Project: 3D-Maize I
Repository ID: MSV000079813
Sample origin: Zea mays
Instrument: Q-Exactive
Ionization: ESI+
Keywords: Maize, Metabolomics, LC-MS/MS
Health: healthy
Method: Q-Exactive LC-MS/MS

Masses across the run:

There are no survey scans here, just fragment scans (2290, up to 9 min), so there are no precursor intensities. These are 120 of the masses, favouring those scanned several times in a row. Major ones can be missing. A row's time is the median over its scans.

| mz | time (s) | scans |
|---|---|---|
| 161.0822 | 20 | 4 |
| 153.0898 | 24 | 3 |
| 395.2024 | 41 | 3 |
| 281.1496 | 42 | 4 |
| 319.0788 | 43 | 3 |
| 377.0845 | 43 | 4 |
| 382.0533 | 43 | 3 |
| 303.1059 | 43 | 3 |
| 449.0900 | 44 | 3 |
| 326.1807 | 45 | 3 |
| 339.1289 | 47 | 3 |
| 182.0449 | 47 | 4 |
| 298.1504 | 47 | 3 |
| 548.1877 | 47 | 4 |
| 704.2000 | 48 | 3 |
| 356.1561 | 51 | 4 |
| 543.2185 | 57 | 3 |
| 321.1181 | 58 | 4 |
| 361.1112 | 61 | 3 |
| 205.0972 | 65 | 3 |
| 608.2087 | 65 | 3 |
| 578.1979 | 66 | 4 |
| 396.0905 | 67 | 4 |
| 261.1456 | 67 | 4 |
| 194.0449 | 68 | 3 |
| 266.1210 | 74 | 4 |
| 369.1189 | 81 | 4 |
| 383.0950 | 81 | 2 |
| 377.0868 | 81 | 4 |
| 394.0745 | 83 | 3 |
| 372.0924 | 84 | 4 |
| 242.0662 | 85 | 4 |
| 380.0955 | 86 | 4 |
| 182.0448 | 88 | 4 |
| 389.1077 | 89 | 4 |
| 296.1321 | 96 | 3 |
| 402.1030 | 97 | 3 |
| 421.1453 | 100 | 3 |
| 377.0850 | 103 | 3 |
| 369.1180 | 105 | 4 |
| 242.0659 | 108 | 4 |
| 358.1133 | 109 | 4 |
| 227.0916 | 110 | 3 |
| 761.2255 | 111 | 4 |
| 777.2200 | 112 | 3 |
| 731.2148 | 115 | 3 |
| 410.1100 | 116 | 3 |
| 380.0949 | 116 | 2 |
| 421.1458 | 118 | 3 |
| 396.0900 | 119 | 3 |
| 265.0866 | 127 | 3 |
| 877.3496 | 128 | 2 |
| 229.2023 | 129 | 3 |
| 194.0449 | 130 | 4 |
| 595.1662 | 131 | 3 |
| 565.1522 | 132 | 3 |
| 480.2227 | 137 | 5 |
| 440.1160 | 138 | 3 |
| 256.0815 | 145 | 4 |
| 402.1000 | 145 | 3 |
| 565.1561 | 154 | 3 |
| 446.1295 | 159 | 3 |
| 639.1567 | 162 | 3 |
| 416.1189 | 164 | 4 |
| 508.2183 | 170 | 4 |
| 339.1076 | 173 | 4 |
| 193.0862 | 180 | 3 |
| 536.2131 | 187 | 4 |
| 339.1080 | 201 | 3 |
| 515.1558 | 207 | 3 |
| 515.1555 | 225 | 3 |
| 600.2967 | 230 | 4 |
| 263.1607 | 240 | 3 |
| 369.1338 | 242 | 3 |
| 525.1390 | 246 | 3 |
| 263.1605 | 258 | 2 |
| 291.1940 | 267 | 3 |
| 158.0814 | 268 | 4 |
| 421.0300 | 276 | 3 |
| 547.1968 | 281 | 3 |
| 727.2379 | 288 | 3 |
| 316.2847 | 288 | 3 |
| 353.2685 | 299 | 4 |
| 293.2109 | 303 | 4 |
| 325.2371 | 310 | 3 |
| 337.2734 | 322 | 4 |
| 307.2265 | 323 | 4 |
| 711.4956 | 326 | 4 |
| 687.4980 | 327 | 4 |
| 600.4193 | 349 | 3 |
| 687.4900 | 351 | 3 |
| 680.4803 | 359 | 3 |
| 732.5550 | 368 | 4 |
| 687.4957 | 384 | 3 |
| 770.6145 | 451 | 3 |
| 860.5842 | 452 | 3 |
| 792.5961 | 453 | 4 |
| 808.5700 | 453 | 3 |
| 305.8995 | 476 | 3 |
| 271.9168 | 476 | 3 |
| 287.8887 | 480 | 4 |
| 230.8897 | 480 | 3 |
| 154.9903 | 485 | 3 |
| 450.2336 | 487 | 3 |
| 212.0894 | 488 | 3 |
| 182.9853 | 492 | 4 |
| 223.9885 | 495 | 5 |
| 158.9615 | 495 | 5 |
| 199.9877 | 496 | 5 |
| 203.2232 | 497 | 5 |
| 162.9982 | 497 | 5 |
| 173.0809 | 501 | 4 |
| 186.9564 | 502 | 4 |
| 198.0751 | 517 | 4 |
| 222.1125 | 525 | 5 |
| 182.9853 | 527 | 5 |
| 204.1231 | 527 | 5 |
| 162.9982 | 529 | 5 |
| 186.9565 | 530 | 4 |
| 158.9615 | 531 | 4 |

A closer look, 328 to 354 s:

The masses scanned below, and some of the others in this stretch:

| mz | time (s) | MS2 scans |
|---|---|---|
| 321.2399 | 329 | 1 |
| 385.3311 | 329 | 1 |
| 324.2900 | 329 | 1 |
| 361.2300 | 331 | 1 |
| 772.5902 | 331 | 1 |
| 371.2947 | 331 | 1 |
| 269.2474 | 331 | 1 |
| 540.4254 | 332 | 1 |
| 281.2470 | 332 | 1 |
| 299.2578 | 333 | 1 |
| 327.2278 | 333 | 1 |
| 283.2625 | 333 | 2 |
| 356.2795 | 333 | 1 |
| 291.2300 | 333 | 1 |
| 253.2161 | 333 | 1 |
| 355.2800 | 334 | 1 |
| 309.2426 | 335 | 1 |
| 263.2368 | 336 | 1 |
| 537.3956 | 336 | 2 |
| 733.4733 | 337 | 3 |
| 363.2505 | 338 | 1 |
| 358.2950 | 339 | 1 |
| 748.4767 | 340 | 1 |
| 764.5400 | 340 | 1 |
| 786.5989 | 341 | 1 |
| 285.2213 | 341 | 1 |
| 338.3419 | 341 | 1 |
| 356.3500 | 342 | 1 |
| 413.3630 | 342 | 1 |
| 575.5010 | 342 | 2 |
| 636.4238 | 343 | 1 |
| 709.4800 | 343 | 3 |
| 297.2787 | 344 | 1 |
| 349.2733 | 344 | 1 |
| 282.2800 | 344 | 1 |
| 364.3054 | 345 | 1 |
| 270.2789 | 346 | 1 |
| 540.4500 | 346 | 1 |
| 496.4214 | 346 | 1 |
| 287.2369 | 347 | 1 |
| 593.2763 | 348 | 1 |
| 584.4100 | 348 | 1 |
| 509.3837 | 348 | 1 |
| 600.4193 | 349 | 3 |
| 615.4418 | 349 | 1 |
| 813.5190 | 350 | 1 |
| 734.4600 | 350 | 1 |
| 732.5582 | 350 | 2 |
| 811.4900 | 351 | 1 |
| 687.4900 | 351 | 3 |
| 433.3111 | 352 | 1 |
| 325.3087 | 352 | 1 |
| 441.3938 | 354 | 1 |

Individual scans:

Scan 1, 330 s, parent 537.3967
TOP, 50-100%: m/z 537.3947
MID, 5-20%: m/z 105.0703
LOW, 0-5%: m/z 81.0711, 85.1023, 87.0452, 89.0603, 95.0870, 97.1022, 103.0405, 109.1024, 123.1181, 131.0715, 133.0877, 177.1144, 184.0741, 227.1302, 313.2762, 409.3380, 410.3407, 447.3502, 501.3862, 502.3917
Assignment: Fragments with one fitting formula: 105.0703 C8H9+, 89.0603 C4H9O2+. Possible markers: 89.0603 (polyethylene glycol unit). No confident formula. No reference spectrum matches.

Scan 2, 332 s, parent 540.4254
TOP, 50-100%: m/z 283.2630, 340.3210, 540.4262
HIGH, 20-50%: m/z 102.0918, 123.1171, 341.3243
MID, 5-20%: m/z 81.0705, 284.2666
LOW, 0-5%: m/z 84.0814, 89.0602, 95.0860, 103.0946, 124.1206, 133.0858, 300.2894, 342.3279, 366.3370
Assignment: Ion C31H58NO6+, likely [M+H]+ of C31H57NO6; structure open. Likely class: Fatty Acyls.
Structure candidates for C31H57NO6 [M+H]+, most likely first:
  CCCCCCCCCCCCCCCC(=O)OCCN1C(C)(C)CC(OC(=O)CCC(=O)O)CC1(C)C (in silico): 23%
  other: 77%
Peaks:
  540.4262: precursor
  366.3370: C23H44NO2+
  340.3210: C21H42NO2+
  283.2630: C18H35O2+
  123.1171: C9H15+
  102.0918: C5H12NO+
  84.0814: C5H10N+
  81.0705: C6H9+

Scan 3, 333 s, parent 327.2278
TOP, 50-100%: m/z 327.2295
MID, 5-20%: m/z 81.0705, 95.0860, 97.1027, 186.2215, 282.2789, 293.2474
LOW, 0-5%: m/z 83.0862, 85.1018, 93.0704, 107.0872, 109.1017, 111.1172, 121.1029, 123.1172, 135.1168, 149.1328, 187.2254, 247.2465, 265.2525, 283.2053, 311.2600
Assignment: Fragments with one fitting formula: 149.1328 C11H17+, 135.1168 C10H15+, 123.1172 C9H15+, 111.1172 C8H15+, 109.1017 C8H13+, 95.0860 C7H11+, 93.0704 C7H9+, 85.1018 C6H13+, 83.0862 C6H11+, 81.0705 C6H9+. No confident formula. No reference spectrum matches.

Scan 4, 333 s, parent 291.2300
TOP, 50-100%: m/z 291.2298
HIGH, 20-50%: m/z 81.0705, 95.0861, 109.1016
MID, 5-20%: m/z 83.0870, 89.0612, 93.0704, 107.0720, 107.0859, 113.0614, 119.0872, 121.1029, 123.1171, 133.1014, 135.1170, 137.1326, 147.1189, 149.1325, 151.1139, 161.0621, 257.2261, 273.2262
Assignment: Ion formula probably C17H32NaO2+. This ion alone may not settle the call.
Peaks:
  291.2298: precursor
  149.1325: C11H17+
  137.1326: C10H17+
  135.1170: C10H15+
  133.1014: C10H13+
  123.1171: C9H15+
  109.1016: C8H13+
  107.0859: C8H11+
  95.0861: C7H11+
  93.0704: C7H9+
  81.0705: C6H9+

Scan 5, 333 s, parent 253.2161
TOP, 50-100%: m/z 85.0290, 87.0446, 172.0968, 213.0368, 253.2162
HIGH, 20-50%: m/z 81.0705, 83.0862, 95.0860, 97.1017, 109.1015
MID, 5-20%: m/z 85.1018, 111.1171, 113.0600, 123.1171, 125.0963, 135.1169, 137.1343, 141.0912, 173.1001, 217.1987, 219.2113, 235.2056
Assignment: Ion formula C16H29O2+; adduct and structure open.
Peaks:
  253.2162: precursor
  235.2056: C16H27O+ loss of H2O
  141.0912: C8H13O2+
  135.1169: C10H15+
  125.0963: C8H13O+
  123.1171: C9H15+
  113.0600: C6H9O2+
  111.1171: C8H15+
  109.1015: C8H13+
  97.1017: C7H13+
  95.0860: C7H11+
  87.0446: C4H7O2+
  85.1018: C6H13+
  85.0290: C4H5O2+
  83.0862: C6H11+
  81.0705: C6H9+

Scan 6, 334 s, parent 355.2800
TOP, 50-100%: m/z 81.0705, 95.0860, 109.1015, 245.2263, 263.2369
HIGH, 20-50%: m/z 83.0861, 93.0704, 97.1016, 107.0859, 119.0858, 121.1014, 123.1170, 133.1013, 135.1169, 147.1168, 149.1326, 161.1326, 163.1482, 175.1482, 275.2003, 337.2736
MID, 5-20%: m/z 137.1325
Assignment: Fragments with one fitting formula: 149.1326 C11H17+, 147.1168 C11H15+, 137.1325 C10H17+, 135.1169 C10H15+, 133.1013 C10H13+, 123.1170 C9H15+, 121.1014 C9H13+, 119.0858 C9H11+, 109.1015 C8H13+, 107.0859 C8H11+, 97.1016 C7H13+, 95.0860 C7H11+, 93.0704 C7H9+, 83.0861 C6H11+, 81.0705 C6H9+. No confident formula. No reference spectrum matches.

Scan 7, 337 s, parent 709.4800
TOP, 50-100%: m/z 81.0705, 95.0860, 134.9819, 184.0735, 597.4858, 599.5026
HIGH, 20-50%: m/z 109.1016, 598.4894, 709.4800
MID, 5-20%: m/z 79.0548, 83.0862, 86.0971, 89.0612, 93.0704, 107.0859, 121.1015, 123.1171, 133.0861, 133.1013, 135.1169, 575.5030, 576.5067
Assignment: Fragments with one fitting formula: 135.1169 C10H15+, 133.1013 C10H13+, 133.0861 C6H13O3+, 123.1171 C9H15+, 121.1015 C9H13+, 109.1016 C8H13+, 107.0859 C8H11+, 95.0860 C7H11+, 93.0704 C7H9+, 86.0971 C5H12N+, 83.0862 C6H11+, 81.0705 C6H9+, 79.0548 C6H7+. No confident formula. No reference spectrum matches.

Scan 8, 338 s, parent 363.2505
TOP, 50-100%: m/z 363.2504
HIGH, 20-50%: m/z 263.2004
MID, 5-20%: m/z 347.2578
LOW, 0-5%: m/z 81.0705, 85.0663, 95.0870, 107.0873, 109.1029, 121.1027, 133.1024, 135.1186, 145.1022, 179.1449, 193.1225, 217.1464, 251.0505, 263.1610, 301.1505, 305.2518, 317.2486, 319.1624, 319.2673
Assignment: Ion formula probably C20H36NaO4+. This ion alone may not settle the call.
Peaks:
  363.2504: precursor
  263.2004: C17H27O2+
  193.1225: C12H17O2+
  81.0705: C6H9+

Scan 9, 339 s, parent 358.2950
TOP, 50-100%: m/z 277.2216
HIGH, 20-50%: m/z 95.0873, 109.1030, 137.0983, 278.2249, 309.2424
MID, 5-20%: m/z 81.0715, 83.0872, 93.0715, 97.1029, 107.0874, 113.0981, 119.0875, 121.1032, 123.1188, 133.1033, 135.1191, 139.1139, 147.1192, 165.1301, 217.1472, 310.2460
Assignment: Ion formula probably C20H40NO4+. A better scan would help confirm this. Some main peaks are unassigned, so the spectrum may be mixed.

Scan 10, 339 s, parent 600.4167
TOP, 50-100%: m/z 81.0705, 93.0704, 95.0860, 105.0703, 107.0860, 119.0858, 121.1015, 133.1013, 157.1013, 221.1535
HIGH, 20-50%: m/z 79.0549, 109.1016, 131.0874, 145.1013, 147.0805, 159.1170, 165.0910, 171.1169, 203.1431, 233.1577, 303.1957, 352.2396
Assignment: Fragments with one fitting formula: 171.1169 C13H15+, 159.1170 C12H15+, 157.1013 C12H13+, 145.1013 C11H13+, 133.1013 C10H13+, 121.1015 C9H13+, 119.0858 C9H11+, 109.1016 C8H13+, 107.0860 C8H11+, 105.0703 C8H9+, 95.0860 C7H11+, 93.0704 C7H9+, 81.0705 C6H9+, 79.0549 C6H7+. Formula candidates: C36H59NO4P+, score 0.10. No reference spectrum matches.

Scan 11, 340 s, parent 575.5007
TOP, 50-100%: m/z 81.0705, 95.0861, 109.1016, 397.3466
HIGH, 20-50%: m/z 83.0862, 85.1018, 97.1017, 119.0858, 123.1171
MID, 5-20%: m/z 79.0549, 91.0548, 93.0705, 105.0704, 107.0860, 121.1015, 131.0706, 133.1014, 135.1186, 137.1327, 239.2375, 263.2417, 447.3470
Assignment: Ion formula probably C37H67O4+. The call may need more than this one scan.
Peaks:
  447.3470: C28H47O4+
  239.2375: C16H31O+
  137.1327: C10H17+
  133.1014: C10H13+
  131.0706: C6H11O3+
  123.1171: C9H15+
  121.1015: C9H13+
  119.0858: C9H11+
  109.1016: C8H13+
  107.0860: C8H11+
  105.0704: C8H9+
  97.1017: C7H13+
  95.0861: C7H11+
  93.0705: C7H9+
  91.0548: C7H7+
  85.1018: C6H13+
  83.0862: C6H11+
  81.0705: C6H9+
  79.0549: C6H7+

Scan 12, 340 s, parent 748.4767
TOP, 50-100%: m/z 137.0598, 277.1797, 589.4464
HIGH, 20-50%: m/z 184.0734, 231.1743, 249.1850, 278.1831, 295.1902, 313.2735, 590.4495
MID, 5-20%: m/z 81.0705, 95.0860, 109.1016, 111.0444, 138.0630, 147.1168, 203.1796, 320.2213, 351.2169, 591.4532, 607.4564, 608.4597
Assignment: Formula candidates: C45H66NO8+, score 0.52; C43H67NNaO8+, score 0.12. If right, neutral C45H65NO8, [M+H]+. If C45H66NO8+: fragment formulas: 589.4464 C36H61O6+, 351.2169 C20H31O5+, 313.2735 C19H37O3+, 295.1902 C17H27O4+, 277.1797 C17H25O3+, 249.1850 C16H25O2+, 231.1743 C16H23O+, 203.1796 C15H23+, 147.1168 C11H15+, 137.0598 C8H9O2+, 111.0444 C6H7O2+, 109.1016 C8H13+, 95.0860 C7H11+, 81.0705 C6H9+. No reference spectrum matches.

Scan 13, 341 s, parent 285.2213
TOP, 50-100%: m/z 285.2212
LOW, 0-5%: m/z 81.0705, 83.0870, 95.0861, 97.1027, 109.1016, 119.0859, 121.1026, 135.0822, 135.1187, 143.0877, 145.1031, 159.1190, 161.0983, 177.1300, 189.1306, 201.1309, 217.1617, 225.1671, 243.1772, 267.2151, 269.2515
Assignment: Ion formula C20H29O+; adduct and structure open. A better scan would help confirm this.

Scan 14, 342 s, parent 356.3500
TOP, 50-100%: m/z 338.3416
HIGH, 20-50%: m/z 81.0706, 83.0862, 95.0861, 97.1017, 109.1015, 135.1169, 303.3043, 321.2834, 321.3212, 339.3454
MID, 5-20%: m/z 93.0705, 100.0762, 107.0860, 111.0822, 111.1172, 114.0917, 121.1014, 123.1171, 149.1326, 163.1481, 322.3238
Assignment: Fragments with one fitting formula: 149.1326 C11H17+, 135.1169 C10H15+, 123.1171 C9H15+, 121.1014 C9H13+, 114.0917 C6H12NO+, 111.1172 C8H15+, 109.1015 C8H13+, 107.0860 C8H11+, 100.0762 C5H10NO+, 97.1017 C7H13+, 95.0861 C7H11+, 93.0705 C7H9+, 83.0862 C6H11+, 81.0706 C6H9+. No confident formula. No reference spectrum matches.

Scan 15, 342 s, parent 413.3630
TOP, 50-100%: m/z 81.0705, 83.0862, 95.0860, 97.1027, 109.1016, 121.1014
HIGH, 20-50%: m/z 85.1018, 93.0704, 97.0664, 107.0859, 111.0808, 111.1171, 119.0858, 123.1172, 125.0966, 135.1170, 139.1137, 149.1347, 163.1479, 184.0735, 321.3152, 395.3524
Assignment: Mass differences fit H2O to 395.3524. Fragments with one fitting formula: 163.1479 C12H19+, 135.1170 C10H15+, 125.0966 C8H13O+, 123.1172 C9H15+, 121.1014 C9H13+, 119.0858 C9H11+, 111.1171 C8H15+, 111.0808 C7H11O+, 109.1016 C8H13+, 107.0859 C8H11+, 95.0860 C7H11+, 93.0704 C7H9+, 85.1018 C6H13+, 83.0862 C6H11+, 81.0705 C6H9+. No confident formula. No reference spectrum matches.

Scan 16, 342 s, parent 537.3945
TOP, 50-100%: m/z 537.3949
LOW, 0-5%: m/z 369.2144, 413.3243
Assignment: Ion formula C35H53O4+; adduct and structure open. A better scan would help confirm this.

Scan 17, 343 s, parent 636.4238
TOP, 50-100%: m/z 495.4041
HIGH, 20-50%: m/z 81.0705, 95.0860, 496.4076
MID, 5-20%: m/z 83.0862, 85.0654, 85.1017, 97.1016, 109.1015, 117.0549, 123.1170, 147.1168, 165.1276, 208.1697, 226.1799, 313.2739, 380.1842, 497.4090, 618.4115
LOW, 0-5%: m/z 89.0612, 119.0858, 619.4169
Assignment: Tentatively the lipid PE 27:1;O (C32H62NO9P, [M+H]+).
Peaks:
  495.4041: C30H55O5+
  380.1842: C16H31NO7P+
  313.2739: C19H37O3+
  226.1799: C13H24NO2+
  208.1697: C13H22NO+
  165.1276: C11H17O+
  147.1168: C11H15+
  123.1170: C9H15+
  119.0858: C9H11+
  117.0549: C5H9O3+
  109.1015: C8H13+
  97.1016: C7H13+
  95.0860: C7H11+
  85.1017: C6H13+
  85.0654: C5H9O+
  83.0862: C6H11+
  81.0705: C6H9+

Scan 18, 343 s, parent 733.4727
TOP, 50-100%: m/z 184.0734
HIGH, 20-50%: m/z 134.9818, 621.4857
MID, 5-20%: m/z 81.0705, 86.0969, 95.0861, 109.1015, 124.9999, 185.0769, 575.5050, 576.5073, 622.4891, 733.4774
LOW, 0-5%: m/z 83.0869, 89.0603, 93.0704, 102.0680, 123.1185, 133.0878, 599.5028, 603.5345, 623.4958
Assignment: Fragments with one fitting formula: 109.1015 C8H13+, 95.0861 C7H11+, 86.0969 C5H12N+, 81.0705 C6H9+. No confident formula. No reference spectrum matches.

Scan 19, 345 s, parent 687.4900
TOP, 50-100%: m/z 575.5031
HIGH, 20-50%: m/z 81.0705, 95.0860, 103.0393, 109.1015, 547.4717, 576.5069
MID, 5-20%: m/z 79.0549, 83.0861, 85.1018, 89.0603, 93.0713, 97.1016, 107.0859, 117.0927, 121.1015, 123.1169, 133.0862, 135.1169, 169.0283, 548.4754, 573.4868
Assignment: Fragments with one fitting formula: 135.1169 C10H15+, 133.0862 C6H13O3+, 123.1169 C9H15+, 121.1015 C9H13+, 109.1015 C8H13+, 107.0859 C8H11+, 103.0393 C4H7O3+, 97.1016 C7H13+, 95.0860 C7H11+, 89.0603 C4H9O2+, 85.1018 C6H13+, 83.0861 C6H11+, 81.0705 C6H9+, 79.0549 C6H7+. No confident formula. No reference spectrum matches.

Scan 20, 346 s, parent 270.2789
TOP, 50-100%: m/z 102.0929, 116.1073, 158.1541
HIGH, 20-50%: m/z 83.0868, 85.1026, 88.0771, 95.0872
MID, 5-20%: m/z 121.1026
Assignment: Fragments with one fitting formula: 158.1541 C9H20NO+, 116.1073 C6H14NO+. No confident formula. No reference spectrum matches.

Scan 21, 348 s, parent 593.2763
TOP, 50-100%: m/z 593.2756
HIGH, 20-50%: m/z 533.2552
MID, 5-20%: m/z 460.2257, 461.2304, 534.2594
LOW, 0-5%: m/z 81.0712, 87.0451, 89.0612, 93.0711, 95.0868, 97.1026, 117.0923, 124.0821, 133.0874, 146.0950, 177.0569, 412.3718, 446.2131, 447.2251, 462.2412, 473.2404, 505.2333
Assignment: Ion formula probably C35H37N4O5+.
Peaks:
  593.2756: precursor
  533.2552: C33H33N4O3+ loss of C2H4O2
  461.2304: C27H31N3O4+•
  446.2131: C31H28NO2+
  117.0923: C6H13O2+
  95.0868: C7H11+
  93.0711: C7H9+
  87.0451: C4H7O2+

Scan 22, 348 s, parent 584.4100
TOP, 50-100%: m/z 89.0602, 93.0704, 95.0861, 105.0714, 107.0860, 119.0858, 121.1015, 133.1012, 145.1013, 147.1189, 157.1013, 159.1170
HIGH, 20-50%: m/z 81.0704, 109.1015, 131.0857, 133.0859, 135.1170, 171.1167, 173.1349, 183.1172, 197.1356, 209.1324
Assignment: Fragments with one fitting formula: 171.1167 C13H15+, 159.1170 C12H15+, 157.1013 C12H13+, 145.1013 C11H13+, 135.1170 C10H15+, 133.1012 C10H13+, 131.0857 C10H11+, 121.1015 C9H13+, 119.0858 C9H11+, 109.1015 C8H13+, 107.0860 C8H11+, 95.0861 C7H11+, 93.0704 C7H9+, 89.0602 C4H9O2+, 81.0704 C6H9+. Possible markers: 89.0602 (polyethylene glycol unit). No confident formula. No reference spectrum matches.

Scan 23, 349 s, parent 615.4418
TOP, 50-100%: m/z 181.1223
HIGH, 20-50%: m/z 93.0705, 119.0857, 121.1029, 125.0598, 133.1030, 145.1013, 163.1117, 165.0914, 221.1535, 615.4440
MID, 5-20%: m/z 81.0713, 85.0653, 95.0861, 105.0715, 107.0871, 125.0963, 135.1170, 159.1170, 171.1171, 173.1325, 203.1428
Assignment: Ion formula probably C41H59O4+.
Peaks:
  615.4440: precursor
  221.1535: C14H21O2+
  203.1428: C14H19O+
  181.1223: C11H17O2+
  173.1325: C13H17+
  171.1171: C13H15+
  165.0914: C10H13O2+
  163.1117: C11H15O+
  159.1170: C12H15+
  145.1013: C11H13+
  135.1170: C10H15+
  125.0963: C8H13O+
  125.0598: C7H9O2+
  119.0857: C9H11+
  95.0861: C7H11+
  93.0705: C7H9+
  85.0653: C5H9O+

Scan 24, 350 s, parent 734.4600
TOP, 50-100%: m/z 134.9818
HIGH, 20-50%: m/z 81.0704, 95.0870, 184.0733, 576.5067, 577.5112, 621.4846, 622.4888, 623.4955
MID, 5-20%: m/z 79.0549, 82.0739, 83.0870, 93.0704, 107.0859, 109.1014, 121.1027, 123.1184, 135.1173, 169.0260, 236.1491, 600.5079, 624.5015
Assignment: Fragments with one fitting formula: 135.1173 C10H15+, 109.1014 C8H13+, 107.0859 C8H11+, 93.0704 C7H9+, 81.0704 C6H9+, 79.0549 C6H7+. No confident formula. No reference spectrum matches.

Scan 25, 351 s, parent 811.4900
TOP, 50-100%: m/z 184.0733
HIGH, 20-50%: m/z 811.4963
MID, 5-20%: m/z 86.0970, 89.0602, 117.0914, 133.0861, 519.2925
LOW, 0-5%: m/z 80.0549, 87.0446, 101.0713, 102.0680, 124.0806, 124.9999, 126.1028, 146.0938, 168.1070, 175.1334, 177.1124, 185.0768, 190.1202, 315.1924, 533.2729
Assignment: Fragments with one fitting formula: 133.0861 C6H13O3+, 117.0914 C6H13O2+, 89.0602 C4H9O2+, 86.0970 C5H12N+. No confident formula. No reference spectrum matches.

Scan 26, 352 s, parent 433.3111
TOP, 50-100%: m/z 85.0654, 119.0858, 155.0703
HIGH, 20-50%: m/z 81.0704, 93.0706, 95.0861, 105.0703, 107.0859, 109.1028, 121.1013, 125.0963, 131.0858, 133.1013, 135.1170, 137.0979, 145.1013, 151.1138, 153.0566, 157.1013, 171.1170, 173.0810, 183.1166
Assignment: Ion formula probably C30H41O2+. Likely class: Prenol lipids.
Structure candidates for C30H42O3 [M+H-H2O]+, most likely first:
  CC(C=CC=C(C)C=CC1=C(C)CC(O)CC1(C)C)=CC=CC=C(C)C=CC(=O)C(C)(C)O: 6%
  CC(C=CC=C(C)C=CC12OC1(C)CC(O)CC2(C)C)=CC=CC=C(C)C=CC=C(C)CO (in silico): 5%
  other: 89%
Peaks:
  183.1166: C14H15+
  171.1170: C13H15+
  157.1013: C12H13+
  145.1013: C11H13+
  135.1170: C10H15+
  133.1013: C10H13+
  131.0858: C10H11+
  125.0963: C8H13O+
  121.1013: C9H13+
  119.0858: C9H11+
  107.0859: C8H11+
  105.0703: C8H9+
  95.0861: C7H11+
  93.0706: C7H9+
  85.0654: C5H9O+
  81.0704: C6H9+

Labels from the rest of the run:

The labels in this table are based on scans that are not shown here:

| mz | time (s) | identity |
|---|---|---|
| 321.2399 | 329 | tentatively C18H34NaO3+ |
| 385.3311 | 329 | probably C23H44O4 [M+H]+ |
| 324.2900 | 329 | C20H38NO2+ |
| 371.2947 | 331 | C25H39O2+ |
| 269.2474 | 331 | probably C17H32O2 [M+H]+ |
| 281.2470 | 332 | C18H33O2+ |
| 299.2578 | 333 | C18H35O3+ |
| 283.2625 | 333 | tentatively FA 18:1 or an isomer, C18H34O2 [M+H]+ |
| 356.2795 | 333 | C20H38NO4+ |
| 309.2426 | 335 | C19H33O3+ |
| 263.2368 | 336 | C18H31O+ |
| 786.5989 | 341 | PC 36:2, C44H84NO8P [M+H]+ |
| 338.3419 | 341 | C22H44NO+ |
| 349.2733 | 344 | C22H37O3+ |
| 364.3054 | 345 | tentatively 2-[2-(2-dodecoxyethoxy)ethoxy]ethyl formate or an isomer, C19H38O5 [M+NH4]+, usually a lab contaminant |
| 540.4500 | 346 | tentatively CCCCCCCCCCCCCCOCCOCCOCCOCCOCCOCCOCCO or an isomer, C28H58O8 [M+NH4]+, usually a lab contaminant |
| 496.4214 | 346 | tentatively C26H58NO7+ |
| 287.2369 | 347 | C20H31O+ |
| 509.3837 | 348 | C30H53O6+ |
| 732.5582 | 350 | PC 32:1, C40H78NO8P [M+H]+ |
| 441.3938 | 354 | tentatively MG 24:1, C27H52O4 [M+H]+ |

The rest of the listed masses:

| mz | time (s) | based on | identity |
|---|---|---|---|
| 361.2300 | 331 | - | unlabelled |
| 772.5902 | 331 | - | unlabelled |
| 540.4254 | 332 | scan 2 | probably C31H57NO6 [M+H]+ |
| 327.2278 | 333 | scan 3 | unlabelled |
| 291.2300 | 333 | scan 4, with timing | probably [M+Na]+ of the molecule that gives 269.2474 (C17H32O2) |
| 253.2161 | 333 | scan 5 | C16H29O2+ |
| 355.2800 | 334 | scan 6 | unlabelled |
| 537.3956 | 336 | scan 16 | probably C35H53O4+ |
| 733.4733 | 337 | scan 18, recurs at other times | unlabelled (perhaps background, or a peak's tail) |
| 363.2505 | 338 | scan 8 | tentatively C20H36NaO4+ |
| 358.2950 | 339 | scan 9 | tentatively C20H40NO4+ (the spectrum may be mixed) |
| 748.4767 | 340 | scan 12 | unlabelled |
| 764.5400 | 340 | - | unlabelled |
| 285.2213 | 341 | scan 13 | probably C20H29O+ |
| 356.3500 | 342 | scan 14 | unlabelled |
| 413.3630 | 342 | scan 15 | unlabelled |
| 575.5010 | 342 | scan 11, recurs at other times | tentatively C37H67O4+ (perhaps background, or a peak's tail) |
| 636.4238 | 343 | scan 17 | tentatively PE 27:1;O, C32H62NO9P [M+H]+ |
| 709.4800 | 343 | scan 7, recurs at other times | unlabelled (perhaps background, or a peak's tail) |
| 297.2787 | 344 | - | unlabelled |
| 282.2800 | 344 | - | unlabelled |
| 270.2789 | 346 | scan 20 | unlabelled |
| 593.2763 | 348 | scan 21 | tentatively C35H37N4O5+ |
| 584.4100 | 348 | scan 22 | unlabelled |
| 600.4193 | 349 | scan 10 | unlabelled |
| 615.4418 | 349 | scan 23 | tentatively C41H59O4+ |
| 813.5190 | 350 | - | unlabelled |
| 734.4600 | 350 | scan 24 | unlabelled |
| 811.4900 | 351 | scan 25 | unlabelled |
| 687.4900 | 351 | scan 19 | unlabelled |
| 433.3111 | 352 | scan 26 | tentatively C30H41O2+ |
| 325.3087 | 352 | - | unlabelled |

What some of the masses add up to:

- At 331 s, 2 masses probably come from one molecule, C17H32O2: 269.2474 [M+H]+ and 291.2300 [M+Na]+.